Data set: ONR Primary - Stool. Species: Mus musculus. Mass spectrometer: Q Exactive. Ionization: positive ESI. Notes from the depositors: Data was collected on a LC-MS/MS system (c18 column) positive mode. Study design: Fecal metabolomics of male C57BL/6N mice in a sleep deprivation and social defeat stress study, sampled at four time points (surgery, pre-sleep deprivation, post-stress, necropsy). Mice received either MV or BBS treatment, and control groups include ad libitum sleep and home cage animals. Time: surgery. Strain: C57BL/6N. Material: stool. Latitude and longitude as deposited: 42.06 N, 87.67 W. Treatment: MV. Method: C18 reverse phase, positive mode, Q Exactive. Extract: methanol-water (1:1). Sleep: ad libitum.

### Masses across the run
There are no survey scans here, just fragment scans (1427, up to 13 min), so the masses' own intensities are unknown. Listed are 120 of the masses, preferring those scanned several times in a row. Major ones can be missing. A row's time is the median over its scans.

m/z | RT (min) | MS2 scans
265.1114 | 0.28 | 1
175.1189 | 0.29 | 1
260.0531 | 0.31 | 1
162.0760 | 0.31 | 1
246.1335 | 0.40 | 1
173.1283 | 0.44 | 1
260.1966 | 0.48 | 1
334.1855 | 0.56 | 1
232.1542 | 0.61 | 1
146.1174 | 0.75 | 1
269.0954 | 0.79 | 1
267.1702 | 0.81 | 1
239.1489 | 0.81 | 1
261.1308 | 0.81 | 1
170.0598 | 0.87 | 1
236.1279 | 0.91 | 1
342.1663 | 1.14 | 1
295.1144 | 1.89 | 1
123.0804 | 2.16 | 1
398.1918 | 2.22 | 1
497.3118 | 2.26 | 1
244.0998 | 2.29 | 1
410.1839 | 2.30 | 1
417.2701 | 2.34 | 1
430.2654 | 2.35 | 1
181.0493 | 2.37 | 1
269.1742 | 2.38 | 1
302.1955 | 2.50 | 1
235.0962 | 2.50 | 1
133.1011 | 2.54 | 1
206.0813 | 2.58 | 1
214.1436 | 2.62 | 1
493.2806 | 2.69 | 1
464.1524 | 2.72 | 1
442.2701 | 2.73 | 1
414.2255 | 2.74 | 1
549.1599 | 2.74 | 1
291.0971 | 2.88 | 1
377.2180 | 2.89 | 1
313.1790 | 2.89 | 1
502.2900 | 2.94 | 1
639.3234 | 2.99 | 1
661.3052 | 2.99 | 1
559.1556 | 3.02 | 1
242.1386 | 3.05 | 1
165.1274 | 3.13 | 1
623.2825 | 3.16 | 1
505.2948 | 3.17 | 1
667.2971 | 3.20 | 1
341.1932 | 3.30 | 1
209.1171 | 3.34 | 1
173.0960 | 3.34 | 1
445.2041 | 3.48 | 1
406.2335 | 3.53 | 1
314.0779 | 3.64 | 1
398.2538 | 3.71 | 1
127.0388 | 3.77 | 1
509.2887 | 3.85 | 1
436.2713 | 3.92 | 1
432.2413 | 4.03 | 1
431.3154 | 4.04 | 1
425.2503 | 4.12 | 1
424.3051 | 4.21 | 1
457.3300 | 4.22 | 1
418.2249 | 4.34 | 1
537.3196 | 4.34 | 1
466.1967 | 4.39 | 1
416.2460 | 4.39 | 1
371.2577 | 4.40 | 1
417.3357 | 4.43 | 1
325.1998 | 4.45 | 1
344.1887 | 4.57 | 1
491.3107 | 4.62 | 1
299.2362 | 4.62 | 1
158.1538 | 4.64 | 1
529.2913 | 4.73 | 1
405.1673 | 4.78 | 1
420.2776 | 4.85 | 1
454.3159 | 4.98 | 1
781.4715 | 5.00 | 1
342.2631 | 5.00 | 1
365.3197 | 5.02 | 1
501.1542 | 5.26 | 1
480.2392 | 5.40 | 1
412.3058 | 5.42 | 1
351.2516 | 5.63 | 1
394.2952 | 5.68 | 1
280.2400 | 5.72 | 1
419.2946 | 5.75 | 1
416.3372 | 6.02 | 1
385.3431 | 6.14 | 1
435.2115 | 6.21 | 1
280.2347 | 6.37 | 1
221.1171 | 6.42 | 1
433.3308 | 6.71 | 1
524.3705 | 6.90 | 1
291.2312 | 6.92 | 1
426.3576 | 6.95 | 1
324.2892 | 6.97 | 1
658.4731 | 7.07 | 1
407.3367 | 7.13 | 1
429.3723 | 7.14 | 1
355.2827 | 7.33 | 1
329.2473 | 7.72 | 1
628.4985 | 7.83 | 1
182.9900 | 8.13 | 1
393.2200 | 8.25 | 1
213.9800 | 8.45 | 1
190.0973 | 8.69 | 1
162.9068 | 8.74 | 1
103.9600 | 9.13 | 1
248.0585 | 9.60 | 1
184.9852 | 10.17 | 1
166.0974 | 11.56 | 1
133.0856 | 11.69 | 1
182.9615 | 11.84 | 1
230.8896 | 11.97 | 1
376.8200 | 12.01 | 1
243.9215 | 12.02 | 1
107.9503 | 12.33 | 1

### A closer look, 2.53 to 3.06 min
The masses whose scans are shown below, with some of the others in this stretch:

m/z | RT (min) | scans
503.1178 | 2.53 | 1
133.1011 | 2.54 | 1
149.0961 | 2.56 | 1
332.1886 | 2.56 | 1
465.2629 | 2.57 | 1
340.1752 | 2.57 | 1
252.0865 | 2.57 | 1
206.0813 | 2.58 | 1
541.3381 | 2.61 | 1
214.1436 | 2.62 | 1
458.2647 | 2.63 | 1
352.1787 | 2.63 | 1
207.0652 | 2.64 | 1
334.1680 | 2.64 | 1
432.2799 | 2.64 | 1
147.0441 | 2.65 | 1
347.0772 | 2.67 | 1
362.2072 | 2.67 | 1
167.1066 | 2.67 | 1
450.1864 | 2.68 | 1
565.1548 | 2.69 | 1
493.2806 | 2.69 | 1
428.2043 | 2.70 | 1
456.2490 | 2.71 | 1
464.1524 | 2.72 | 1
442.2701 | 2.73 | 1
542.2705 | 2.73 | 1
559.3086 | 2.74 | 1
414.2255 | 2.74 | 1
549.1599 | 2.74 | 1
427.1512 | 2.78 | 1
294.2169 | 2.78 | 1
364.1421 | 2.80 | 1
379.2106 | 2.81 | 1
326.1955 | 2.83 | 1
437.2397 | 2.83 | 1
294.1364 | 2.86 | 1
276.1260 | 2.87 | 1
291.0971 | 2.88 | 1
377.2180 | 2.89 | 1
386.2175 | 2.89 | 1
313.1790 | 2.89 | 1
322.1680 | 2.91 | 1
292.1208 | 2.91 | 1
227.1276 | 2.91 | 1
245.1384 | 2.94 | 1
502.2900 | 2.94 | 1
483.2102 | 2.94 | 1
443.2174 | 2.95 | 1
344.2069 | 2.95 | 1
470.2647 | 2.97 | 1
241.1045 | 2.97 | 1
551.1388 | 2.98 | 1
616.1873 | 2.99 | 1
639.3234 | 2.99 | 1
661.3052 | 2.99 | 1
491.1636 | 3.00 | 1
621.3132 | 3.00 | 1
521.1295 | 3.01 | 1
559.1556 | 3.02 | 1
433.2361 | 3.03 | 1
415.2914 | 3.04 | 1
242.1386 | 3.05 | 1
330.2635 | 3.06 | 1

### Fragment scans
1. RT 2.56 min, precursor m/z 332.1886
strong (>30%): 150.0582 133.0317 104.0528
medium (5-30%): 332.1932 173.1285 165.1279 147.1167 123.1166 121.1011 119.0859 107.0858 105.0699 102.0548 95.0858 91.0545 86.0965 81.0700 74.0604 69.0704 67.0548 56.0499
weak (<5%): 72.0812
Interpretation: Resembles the [M+H]+ spectrum of 3-hydroxydecanoyl methionine (CCCCCCCC(O)CC(=O)NC(CCSC)C(=O)O, m/z 320.1890); the precursor differs by +C. So [M+H]+ of C16H29NO4S. The scaffold is a hypothesis.
Peak assignments: m/z 165.1279 C11H17O+ | m/z 150.0582 C5H12NO2S+ | m/z 147.1167 C11H15+ | m/z 133.0317 C5H9O2S+ | m/z 123.1166 C9H15+ | m/z 121.1011 C9H13+ | m/z 119.0859 C9H11+ | m/z 107.0858 C8H11+ | m/z 105.0699 C8H9+ | m/z 104.0528 C4H10NS+ | m/z 102.0548 C4H8NO2+ | m/z 95.0858 C7H11+ | m/z 91.0545 C7H7+ | m/z 81.0700 C6H9+ | m/z 69.0704 C5H9+ | m/z 67.0548 C5H7+ | m/z 56.0499 C3H6N+

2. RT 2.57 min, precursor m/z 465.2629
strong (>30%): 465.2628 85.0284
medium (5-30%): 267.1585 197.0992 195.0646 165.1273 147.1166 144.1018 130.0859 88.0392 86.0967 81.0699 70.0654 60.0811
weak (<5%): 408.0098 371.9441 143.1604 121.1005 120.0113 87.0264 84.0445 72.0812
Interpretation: Fragments with one fitting formula: 165.1273 C11H17O+, 147.1166 C11H15+, 144.1018 C7H14NO2+, 130.0859 C6H12NO2+, 88.0392 C3H6NO2+, 86.0967 C5H12N+, 85.0284 C4H5O2+, 81.0699 C6H9+, 70.0654 C4H8N+, 60.0811 C3H10N+. No formula scored well. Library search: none.

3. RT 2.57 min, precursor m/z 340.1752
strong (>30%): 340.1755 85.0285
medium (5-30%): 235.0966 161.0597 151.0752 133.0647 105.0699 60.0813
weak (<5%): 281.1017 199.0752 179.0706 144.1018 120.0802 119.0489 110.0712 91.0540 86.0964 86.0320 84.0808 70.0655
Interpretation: The ion is C17H26NO6+.
Peak assignments: m/z 340.1755 C17H26NO6+ (precursor) | m/z 235.0966 C13H15O4+ | m/z 161.0597 C10H9O2+ | m/z 151.0752 C9H11O2+ | m/z 144.1018 C7H14NO2+ | m/z 133.0647 C9H9O+ | m/z 119.0489 C8H7O+ | m/z 105.0699 C8H9+ | m/z 85.0285 C4H5O2+ | m/z 70.0655 C4H8N+ | m/z 60.0813 C3H10N+

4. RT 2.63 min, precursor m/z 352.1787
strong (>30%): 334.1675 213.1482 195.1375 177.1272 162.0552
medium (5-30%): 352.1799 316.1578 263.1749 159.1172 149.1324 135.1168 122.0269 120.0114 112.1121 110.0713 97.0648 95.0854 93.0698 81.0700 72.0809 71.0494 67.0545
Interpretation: Likely formula C15H29NO6S ([M+H]+, ion C15H30NO6S+). Likely class: Carboxylic acids and derivatives.
Peak assignments: m/z 352.1799 C15H30NO6S+ (precursor) | m/z 334.1675 C15H28NO5S+ (H2O lost) | m/z 316.1578 C15H26NO4S+ (2 H2O lost) | m/z 213.1482 C12H21O3+ | m/z 195.1375 C12H19O2+ | m/z 177.1272 C12H17O+ | m/z 162.0552 C9H8NO2+ | m/z 159.1172 C12H15+ | m/z 149.1324 C11H17+ | m/z 135.1168 C10H15+ | m/z 122.0269 C3H8NO2S+ | m/z 120.0114 C3H6NO2S+ | m/z 112.1121 C7H14N+ | m/z 97.0648 C6H9O+ | m/z 95.0854 C7H11+ | m/z 93.0698 C7H9+ | m/z 81.0700 C6H9+ | m/z 72.0809 C4H10N+ | m/z 71.0494 C4H7O+ | m/z 67.0545 C5H7+

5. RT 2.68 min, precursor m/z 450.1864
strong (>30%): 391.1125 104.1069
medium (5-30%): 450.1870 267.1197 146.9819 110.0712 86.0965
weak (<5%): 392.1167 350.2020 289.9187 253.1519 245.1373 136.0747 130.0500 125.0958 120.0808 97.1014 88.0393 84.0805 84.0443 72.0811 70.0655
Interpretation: A weak lead: LPC 9:1;O2, C17H34NO9P, [M+Na]+.
Peak assignments: m/z 450.1870 C17H34NNaO9P+ (precursor) | m/z 391.1125 C14H25NaO9P+ (C3H9N lost) | m/z 267.1197 C12H20NaO5+ | m/z 146.9819 C2H5NaO4P+ | m/z 104.1069 C5H14NO+ | m/z 86.0965 C5H12N+ | m/z 70.0655 C4H8N+

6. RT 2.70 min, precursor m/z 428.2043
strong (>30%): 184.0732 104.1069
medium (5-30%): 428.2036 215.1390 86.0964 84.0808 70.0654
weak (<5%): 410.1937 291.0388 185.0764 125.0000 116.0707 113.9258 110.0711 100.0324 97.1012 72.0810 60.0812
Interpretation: Comes out with scan 5, and the two masses fit one molecule, C17H34NO9P, as [M+Na]+ there and [M+H]+ here. Probably LPC 9:1;O2, C17H34NO9P, as [M+H]+.
Peak assignments: m/z 428.2036 C17H35NO9P+ (precursor) | m/z 184.0732 C5H15NO4P+ | m/z 104.1069 C5H14NO+ | m/z 86.0964 C5H12N+ | m/z 84.0808 C5H10N+ | m/z 70.0654 C4H8N+

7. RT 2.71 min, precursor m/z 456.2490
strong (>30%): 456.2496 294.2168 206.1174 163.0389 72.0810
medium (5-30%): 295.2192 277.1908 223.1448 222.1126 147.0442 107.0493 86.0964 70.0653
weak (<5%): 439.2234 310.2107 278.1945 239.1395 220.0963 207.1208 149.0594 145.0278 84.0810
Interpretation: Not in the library, but it fragments like Di-caffeoyl-spermidine (O=C(C=Cc1ccc(O)c(O)c1)NCCCCNCCCNC(=O)C=Cc1ccc(O)c(O)c1) offset by -13.9793 = +H2 -O. Likely C25H33N3O5, observed as [M+H]+. The scaffold is a hypothesis.
Peak assignments: m/z 456.2496 C25H34N3O5+ (precursor) | m/z 294.2168 C16H28N3O2+ | m/z 277.1908 C16H25N2O2+ | m/z 220.0963 C12H14NO3+ | m/z 206.1174 C12H16NO2+ | m/z 163.0389 C9H7O3+ | m/z 149.0594 C9H9O2+

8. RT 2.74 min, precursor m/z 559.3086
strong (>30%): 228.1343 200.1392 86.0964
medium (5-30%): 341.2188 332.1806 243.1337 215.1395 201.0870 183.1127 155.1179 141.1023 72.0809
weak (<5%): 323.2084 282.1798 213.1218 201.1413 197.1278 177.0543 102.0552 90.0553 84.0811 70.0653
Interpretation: Likely formula C24H42N6O9 ([M+H]+, ion C24H43N6O9+).
Peak assignments: m/z 341.2188 C16H29N4O4+ | m/z 332.1806 C14H26N3O6+ | m/z 243.1337 C11H19N2O4+ | m/z 228.1343 C10H18N3O3+ | m/z 215.1395 C10H19N2O3+ | m/z 201.0870 C8H13N2O4+ | m/z 200.1392 C9H18N3O2+ | m/z 183.1127 C9H15N2O2+ | m/z 155.1179 C8H15N2O+ | m/z 141.1023 C7H13N2O+ | m/z 86.0964 C5H12N+ | m/z 72.0809 C4H10N+

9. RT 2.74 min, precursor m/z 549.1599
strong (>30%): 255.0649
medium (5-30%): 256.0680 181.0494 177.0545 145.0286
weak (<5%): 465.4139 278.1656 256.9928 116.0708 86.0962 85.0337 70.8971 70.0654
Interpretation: The ion is C26H29O13+.
Peak assignments: m/z 255.0649 C15H11O4+ | m/z 181.0494 C9H9O4+ | m/z 177.0545 C10H9O3+ | m/z 145.0286 C9H5O2+

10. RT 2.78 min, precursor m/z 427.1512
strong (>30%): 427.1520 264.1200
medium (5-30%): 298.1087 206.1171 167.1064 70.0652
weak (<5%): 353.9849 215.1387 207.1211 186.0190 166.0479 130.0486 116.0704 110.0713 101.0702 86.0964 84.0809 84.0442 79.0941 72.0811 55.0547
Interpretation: Precursor loses C5H7NO3 to 298.1087. Fragments with one fitting formula: 116.0704 C5H10NO2+, 110.0713 C5H8N3+, 101.0702 C4H9N2O+, 86.0964 C5H12N+, 84.0809 C5H10N+, 84.0442 C4H6NO+, 72.0811 C4H10N+, 70.0652 C4H8N+, 55.0547 C4H7+. No formula scored well. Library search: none.

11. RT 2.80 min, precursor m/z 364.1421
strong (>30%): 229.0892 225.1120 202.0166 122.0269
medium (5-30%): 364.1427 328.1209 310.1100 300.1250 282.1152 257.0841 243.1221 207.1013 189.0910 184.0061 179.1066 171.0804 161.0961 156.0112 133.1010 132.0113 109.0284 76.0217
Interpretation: Likely formula C15H25NO7S ([M+H]+, ion C15H26NO7S+). Likely class: Carboxylic acids and derivatives.
Peak assignments: m/z 364.1427 C15H26NO7S+ (precursor) | m/z 328.1209 C15H22NO5S+ (2 H2O lost) | m/z 310.1100 C15H20NO4S+ (3 H2O lost) | m/z 300.1250 C14H22NO4S+ (CH2O2 + H2O lost) | m/z 282.1152 C14H20NO3S+ | m/z 257.0841 C12H17O4S+ | m/z 243.1221 C12H19O5+ | m/z 229.0892 C11H17O3S+ | m/z 225.1120 C12H17O4+ | m/z 207.1013 C12H15O3+ | m/z 202.0166 C7H8NO4S+ | m/z 189.0910 C12H13O2+ | m/z 184.0061 C7H6NO3S+ | m/z 179.1066 C11H15O2+ | m/z 171.0804 C12H11O+ | m/z 161.0961 C11H13O+ | m/z 156.0112 C6H6NO2S+ | m/z 133.1010 C10H13+ | m/z 132.0113 C4H6NO2S+ | m/z 122.0269 C3H8NO2S+ | m/z 109.0284 C6H5O2+ | m/z 76.0217 C2H6NS+

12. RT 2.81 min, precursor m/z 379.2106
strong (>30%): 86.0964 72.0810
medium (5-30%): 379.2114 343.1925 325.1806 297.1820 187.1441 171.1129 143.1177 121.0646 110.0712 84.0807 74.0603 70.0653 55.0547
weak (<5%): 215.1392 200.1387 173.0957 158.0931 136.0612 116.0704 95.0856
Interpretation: Fragments with one fitting formula: 171.1129 C8H15N2O2+, 143.1177 C7H15N2O+, 121.0646 C8H9O+, 110.0712 C5H8N3+, 86.0964 C5H12N+, 84.0807 C5H10N+, 74.0603 C3H8NO+, 72.0810 C4H10N+, 70.0653 C4H8N+, 55.0547 C4H7+. No formula scored well. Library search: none.

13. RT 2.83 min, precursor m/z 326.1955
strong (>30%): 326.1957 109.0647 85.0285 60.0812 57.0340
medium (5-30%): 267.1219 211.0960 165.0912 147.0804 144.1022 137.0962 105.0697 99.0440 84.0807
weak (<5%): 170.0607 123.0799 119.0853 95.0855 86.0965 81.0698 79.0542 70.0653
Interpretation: CAR 10:3;O, C17H27NO5, [M+H]+; acylcarnitine by its class-specific fragments.
Peak assignments: m/z 326.1957 C17H28NO5+ (precursor) | m/z 267.1219 C14H19O5+ (C3H9N lost) | m/z 211.0960 C11H15O4+ | m/z 165.0912 C10H13O2+ | m/z 147.0804 C10H11O+ | m/z 144.1022 C7H14NO2+ | m/z 137.0962 C9H13O+ | m/z 109.0647 C7H9O+ | m/z 105.0697 C8H9+ | m/z 99.0440 C5H7O2+ | m/z 86.0965 C5H12N+ | m/z 85.0285 C4H5O2+ | m/z 84.0807 C5H10N+ | m/z 60.0812 C3H10N+ | m/z 57.0340 C3H5O+

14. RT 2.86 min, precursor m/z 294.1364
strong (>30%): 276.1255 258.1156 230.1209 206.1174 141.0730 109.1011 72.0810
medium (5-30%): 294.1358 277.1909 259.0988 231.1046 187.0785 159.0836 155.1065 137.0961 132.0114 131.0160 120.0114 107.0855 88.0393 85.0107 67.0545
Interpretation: Likely formula C12H23NO5S ([M+H]+, ion C12H24NO5S+). Likely class: Carboxylic acids and derivatives.
Peak assignments: m/z 294.1358 C12H24NO5S+ (precursor) | m/z 276.1255 C12H22NO4S+ (H2O lost) | m/z 259.0988 C12H19O4S+ (H2O + NH3 lost) | m/z 258.1156 C12H20NO3S+ (2 H2O lost) | m/z 231.1046 C11H19O3S+ (CH5NO2 lost) | m/z 230.1209 C11H20NO2S+ (CH2O2 + H2O lost) | m/z 206.1174 C12H16NO2+ | m/z 187.0785 C9H15O2S+ | m/z 159.0836 C8H15OS+ | m/z 155.1065 C9H15O2+ | m/z 141.0730 C8H13S+ | m/z 137.0961 C9H13O+ | m/z 132.0114 C4H6NO2S+ | m/z 131.0160 C5H7O2S+ | m/z 120.0114 C3H6NO2S+ | m/z 109.1011 C8H13+ | m/z 107.0855 C8H11+ | m/z 88.0393 C3H6NO2+ | m/z 85.0107 C4H5S+ | m/z 72.0810 C4H10N+ | m/z 67.0545 C5H7+

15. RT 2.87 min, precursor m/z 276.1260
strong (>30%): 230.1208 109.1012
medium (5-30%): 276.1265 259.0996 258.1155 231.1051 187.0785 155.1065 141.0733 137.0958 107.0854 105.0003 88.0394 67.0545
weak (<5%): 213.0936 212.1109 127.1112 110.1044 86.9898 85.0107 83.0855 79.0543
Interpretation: Appears at about the same time as scan 14, and the two masses fit one molecule, C12H23NO5S, as [M+H]+ there and [M+H-H2O]+ here. The ion is then C12H22NO4S+.
Peak assignments: m/z 276.1265 C12H22NO4S+ (precursor) | m/z 259.0996 C12H19O4S+ (NH3 lost) | m/z 258.1155 C12H20NO3S+ (H2O lost) | m/z 231.1051 C11H19O3S+ (CH3NO lost) | m/z 230.1208 C11H20NO2S+ (CH2O2 lost) | m/z 187.0785 C9H15O2S+ (C3H7NO2 lost) | m/z 155.1065 C9H15O2+ | m/z 141.0733 C8H13S+ | m/z 137.0958 C9H13O+ | m/z 127.1112 C8H15O+ | m/z 109.1012 C8H13+ | m/z 107.0854 C8H11+ | m/z 105.0003 C3H5O2S+ | m/z 88.0394 C3H6NO2+ | m/z 67.0545 C5H7+

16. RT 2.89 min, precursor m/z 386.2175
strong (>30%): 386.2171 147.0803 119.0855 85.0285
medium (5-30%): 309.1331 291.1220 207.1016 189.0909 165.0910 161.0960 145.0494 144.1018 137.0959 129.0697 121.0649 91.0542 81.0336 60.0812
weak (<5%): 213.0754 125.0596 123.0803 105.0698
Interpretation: Likely formula C19H31NO7 ([M+H]+, ion C19H32NO7+). Likely class: Fatty Acyls.
Peak assignments: m/z 386.2171 C19H32NO7+ (precursor) | m/z 309.1331 C16H21O6+ | m/z 291.1220 C16H19O5+ | m/z 213.0754 C10H13O5+ | m/z 207.1016 C12H15O3+ | m/z 189.0909 C12H13O2+ | m/z 165.0910 C10H13O2+ | m/z 161.0960 C11H13O+ | m/z 147.0803 C10H11O+ | m/z 145.0494 C6H9O4+ | m/z 144.1018 C7H14NO2+ | m/z 137.0959 C9H13O+ | m/z 129.0697 C10H9+ | m/z 125.0596 C7H9O2+ | m/z 123.0803 C8H11O+ | m/z 121.0649 C8H9O+ | m/z 119.0855 C9H11+ | m/z 105.0698 C8H9+ | m/z 91.0542 C7H7+ | m/z 85.0285 C4H5O2+ | m/z 81.0336 C5H5O+ | m/z 60.0812 C3H10N+

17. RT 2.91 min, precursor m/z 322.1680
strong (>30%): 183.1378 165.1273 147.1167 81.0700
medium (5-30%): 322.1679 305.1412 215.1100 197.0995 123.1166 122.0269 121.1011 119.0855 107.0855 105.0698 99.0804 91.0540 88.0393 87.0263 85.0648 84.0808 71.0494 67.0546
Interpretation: Likely formula C14H27NO5S ([M+H]+, ion C14H28NO5S+).
Peak assignments: m/z 322.1679 C14H28NO5S+ (precursor) | m/z 305.1412 C14H25O5S+ (NH3 lost) | m/z 215.1100 C11H19O2S+ | m/z 197.0995 C11H17OS+ | m/z 183.1378 C11H19O2+ | m/z 165.1273 C11H17O+ | m/z 147.1167 C11H15+ | m/z 123.1166 C9H15+ | m/z 122.0269 C3H8NO2S+ | m/z 121.1011 C9H13+ | m/z 119.0855 C9H11+ | m/z 107.0855 C8H11+ | m/z 105.0698 C8H9+ | m/z 99.0804 C6H11O+ | m/z 91.0540 C7H7+ | m/z 88.0393 C3H6NO2+ | m/z 87.0263 C4H7S+ | m/z 85.0648 C5H9O+ | m/z 84.0808 C5H10N+ | m/z 81.0700 C6H9+ | m/z 71.0494 C4H7O+ | m/z 67.0546 C5H7+

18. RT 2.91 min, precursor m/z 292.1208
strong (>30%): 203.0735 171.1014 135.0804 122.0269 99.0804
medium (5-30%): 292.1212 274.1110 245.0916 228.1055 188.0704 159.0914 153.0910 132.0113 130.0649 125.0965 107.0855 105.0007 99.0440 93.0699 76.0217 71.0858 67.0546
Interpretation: Likely formula C12H21NO5S ([M+H]+, ion C12H22NO5S+). Likely class: Carboxylic acids and derivatives.
Peak assignments: m/z 292.1212 C12H22NO5S+ (precursor) | m/z 274.1110 C12H20NO4S+ (H2O lost) | m/z 228.1055 C11H18NO2S+ (CH2O2 + H2O lost) | m/z 203.0735 C9H15O3S+ (C3H7NO2 lost) | m/z 188.0704 C11H10NO2+ | m/z 171.1014 C9H15O3+ | m/z 153.0910 C9H13O2+ | m/z 135.0804 C9H11O+ | m/z 132.0113 C4H6NO2S+ | m/z 130.0649 C9H8N+ | m/z 125.0965 C8H13O+ | m/z 122.0269 C3H8NO2S+ | m/z 107.0855 C8H11+ | m/z 105.0007 C3H5O2S+ | m/z 99.0804 C6H11O+ | m/z 99.0440 C5H7O2+ | m/z 93.0699 C7H9+ | m/z 76.0217 C2H6NS+ | m/z 71.0858 C5H11+ | m/z 67.0546 C5H7+

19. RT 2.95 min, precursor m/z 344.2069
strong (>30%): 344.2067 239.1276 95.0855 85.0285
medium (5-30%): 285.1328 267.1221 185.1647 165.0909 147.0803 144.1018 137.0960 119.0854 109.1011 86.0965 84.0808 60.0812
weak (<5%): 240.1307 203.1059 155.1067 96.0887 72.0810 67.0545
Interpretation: Level 3: CAR 10:2;O2 | C17H29NO6 | [M+H]+. The places of the oxygens and of any double bond are not determined.
Peak assignments: m/z 344.2067 C17H30NO6+ (precursor) | m/z 285.1328 C14H21O6+ (C3H9N lost) | m/z 267.1221 C14H19O5+ | m/z 239.1276 C13H19O4+ | m/z 165.0909 C10H13O2+ | m/z 155.1067 C9H15O2+ | m/z 147.0803 C10H11O+ | m/z 144.1018 C7H14NO2+ | m/z 137.0960 C9H13O+ | m/z 119.0854 C9H11+ | m/z 109.1011 C8H13+ | m/z 95.0855 C7H11+ | m/z 86.0965 C5H12N+ | m/z 85.0285 C4H5O2+ | m/z 84.0808 C5H10N+ | m/z 72.0810 C4H10N+ | m/z 60.0812 C3H10N+

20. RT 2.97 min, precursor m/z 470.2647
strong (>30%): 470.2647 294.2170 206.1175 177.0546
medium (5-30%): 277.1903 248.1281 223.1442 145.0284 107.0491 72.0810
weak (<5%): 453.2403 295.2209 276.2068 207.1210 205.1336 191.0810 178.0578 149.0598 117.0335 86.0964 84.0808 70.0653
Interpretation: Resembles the [M+H]+ spectrum of Di-feruloyl-spermidine (COc1cc(C=CC(=O)NCCCCNCCCNC(=O)C=Cc2ccc(O)c(OC)c2)ccc1O, m/z 498.2599); the precursor differs by -CO. Formula C26H35N3O5, [M+H]+. The link is tentative.
Peak assignments: m/z 470.2647 C26H36N3O5+ (precursor) | m/z 294.2170 C16H28N3O2+ | m/z 277.1903 C16H25N2O2+ | m/z 206.1175 C12H16NO2+ | m/z 177.0546 C10H9O3+ | m/z 149.0598 C9H9O2+ | m/z 145.0284 C9H5O2+ | m/z 117.0335 C8H5O+

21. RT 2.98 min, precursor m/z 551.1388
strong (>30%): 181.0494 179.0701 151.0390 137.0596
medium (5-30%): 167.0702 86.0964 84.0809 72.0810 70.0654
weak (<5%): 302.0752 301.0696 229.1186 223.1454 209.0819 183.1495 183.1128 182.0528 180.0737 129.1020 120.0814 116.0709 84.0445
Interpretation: Fragments with one fitting formula: 86.0964 C5H12N+, 84.0809 C5H10N+, 72.0810 C4H10N+, 70.0654 C4H8N+. No formula scored well. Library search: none.

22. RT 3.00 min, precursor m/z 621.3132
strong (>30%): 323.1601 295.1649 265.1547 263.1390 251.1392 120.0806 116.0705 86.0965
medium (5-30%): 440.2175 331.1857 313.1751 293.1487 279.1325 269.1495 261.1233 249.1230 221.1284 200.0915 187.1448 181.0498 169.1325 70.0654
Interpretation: Likely formula C30H44N4O10 ([M+H]+, ion C30H45N4O10+).
Peak assignments: m/z 440.2175 C24H30N3O5+ | m/z 331.1857 C15H27N2O6+ | m/z 323.1601 C16H23N2O5+ | m/z 313.1751 C15H25N2O5+ | m/z 295.1649 C15H23N2O4+ | m/z 293.1487 C15H21N2O4+ | m/z 279.1325 C14H19N2O4+ | m/z 269.1495 C13H21N2O4+ | m/z 265.1547 C14H21N2O3+ | m/z 263.1390 C14H19N2O3+ | m/z 261.1233 C14H17N2O3+ | m/z 251.1392 C13H19N2O3+ | m/z 249.1230 C13H17N2O3+ | m/z 221.1284 C12H17N2O2+ | m/z 200.0915 C9H14NO4+ | m/z 187.1448 C9H19N2O2+ | m/z 169.1325 C9H17N2O+ | m/z 120.0806 C8H10N+ | m/z 116.0705 C5H10NO2+ | m/z 86.0965 C5H12N+ | m/z 70.0654 C4H8N+

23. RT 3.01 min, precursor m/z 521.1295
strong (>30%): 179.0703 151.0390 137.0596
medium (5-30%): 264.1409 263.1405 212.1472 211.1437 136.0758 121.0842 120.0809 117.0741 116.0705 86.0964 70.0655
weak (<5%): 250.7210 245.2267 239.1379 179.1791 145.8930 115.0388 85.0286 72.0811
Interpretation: Fragments with one fitting formula: 136.0758 C8H10NO+, 120.0809 C8H10N+, 116.0705 C5H10NO2+, 86.0964 C5H12N+, 70.0655 C4H8N+. Ranked ion formulas (unconfirmed): C25H21N4O9+ 0.09. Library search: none.

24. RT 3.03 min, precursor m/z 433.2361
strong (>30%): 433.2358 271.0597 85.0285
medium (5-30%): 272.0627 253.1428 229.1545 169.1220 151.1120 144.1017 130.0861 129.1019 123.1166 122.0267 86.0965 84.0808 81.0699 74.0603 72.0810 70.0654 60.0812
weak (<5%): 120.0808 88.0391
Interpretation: Fragments with one fitting formula: 151.1120 C10H15O+, 144.1017 C7H14NO2+, 130.0861 C6H12NO2+, 129.1019 C6H13N2O+, 123.1166 C9H15+, 86.0965 C5H12N+, 85.0285 C4H5O2+, 84.0808 C5H10N+, 81.0699 C6H9+, 74.0603 C3H8NO+, 72.0810 C4H10N+, 70.0654 C4H8N+, 60.0812 C3H10N+. No formula scored well. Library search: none.

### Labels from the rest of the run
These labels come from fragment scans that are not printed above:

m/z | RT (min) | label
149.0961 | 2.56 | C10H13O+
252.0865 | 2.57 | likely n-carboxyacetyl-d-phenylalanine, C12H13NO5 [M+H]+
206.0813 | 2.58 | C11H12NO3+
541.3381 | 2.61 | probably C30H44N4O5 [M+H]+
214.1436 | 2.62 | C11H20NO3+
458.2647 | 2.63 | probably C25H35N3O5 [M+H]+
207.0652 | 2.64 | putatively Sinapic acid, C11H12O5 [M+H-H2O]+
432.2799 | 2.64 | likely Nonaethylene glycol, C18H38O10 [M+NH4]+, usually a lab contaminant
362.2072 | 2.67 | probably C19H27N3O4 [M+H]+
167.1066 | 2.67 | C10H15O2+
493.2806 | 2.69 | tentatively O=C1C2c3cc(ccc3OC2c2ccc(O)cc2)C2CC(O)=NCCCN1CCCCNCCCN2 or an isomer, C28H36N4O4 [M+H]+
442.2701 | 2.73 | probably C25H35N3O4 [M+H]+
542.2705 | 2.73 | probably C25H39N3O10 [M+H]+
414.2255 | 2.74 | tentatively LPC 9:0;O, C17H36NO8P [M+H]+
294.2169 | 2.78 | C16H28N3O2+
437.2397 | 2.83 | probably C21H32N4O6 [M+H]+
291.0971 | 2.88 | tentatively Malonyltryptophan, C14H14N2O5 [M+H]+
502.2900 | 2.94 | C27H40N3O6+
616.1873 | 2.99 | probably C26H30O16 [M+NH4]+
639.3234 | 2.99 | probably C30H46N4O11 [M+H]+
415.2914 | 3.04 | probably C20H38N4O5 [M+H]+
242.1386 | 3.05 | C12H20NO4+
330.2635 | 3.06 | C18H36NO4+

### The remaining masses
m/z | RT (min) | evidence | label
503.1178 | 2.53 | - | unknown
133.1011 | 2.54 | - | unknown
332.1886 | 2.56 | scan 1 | probably C16H29NO4S [M+H]+
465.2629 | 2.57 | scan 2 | unknown
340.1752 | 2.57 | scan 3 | C17H26NO6+
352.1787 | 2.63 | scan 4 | probably C15H29NO6S [M+H]+
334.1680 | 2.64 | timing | probably [M+H-H2O]+ of the molecule that gives 352.1787 (C15H29NO6S)
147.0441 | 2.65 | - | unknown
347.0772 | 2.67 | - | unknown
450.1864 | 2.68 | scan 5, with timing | probably [M+Na]+ of the molecule that gives 428.2043 (likely LPC 9:1;O2)
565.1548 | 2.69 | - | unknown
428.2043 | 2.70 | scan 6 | likely LPC 9:1;O2, C17H34NO9P [M+H]+
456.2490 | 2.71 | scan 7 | probably C25H33N3O5 [M+H]+
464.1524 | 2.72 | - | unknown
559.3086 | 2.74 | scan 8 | probably C24H42N6O9 [M+H]+
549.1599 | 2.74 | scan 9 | C26H29O13+
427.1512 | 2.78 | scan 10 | unknown
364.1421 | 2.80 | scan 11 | probably C15H25NO7S [M+H]+
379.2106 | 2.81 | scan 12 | unknown
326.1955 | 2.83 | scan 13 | CAR 10:3;O, C17H27NO5 [M+H]+
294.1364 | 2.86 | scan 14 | probably C12H23NO5S [M+H]+
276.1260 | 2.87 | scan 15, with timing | probably [M+H-H2O]+ of the molecule that gives 294.1364 (C12H23NO5S)
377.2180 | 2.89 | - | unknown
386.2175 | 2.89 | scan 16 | probably C19H31NO7 [M+H]+
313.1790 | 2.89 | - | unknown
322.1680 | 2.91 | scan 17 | probably C14H27NO5S [M+H]+
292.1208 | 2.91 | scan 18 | probably C12H21NO5S [M+H]+
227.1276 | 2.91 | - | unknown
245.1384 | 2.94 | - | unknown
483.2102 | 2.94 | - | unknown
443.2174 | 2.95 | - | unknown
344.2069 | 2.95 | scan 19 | CAR 10:2;O2, C17H29NO6 [M+H]+
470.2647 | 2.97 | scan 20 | probably C26H35N3O5 [M+H]+
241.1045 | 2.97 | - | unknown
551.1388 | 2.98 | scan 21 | unknown
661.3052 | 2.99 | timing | probably [M+Na]+ of the molecule that gives 639.3234 (C30H46N4O11)
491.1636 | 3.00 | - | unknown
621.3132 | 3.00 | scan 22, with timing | probably [M+H-H2O]+ of the molecule that gives 639.3234 (C30H46N4O11)
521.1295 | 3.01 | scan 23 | unknown
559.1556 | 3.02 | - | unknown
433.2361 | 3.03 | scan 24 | unknown

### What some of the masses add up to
- At 2.63 min, 2 masses probably come from one molecule, C15H29NO6S: 352.1787 [M+H]+ and 334.1680 [M+H-H2O]+.
- At 2.70 min, 2 masses probably come from one molecule, likely LPC 9:1;O2 (C17H34NO9P): 428.2043 [M+H]+ and 450.1864 [M+Na]+.
- At 2.86 min, 2 masses probably come from one molecule, C12H23NO5S: 294.1364 [M+H]+ and 276.1260 [M+H-H2O]+.
- At 2.99 min, 3 masses probably come from one molecule, C30H46N4O11: 639.3234 [M+H]+, 661.3052 [M+Na]+ and 621.3132 [M+H-H2O]+.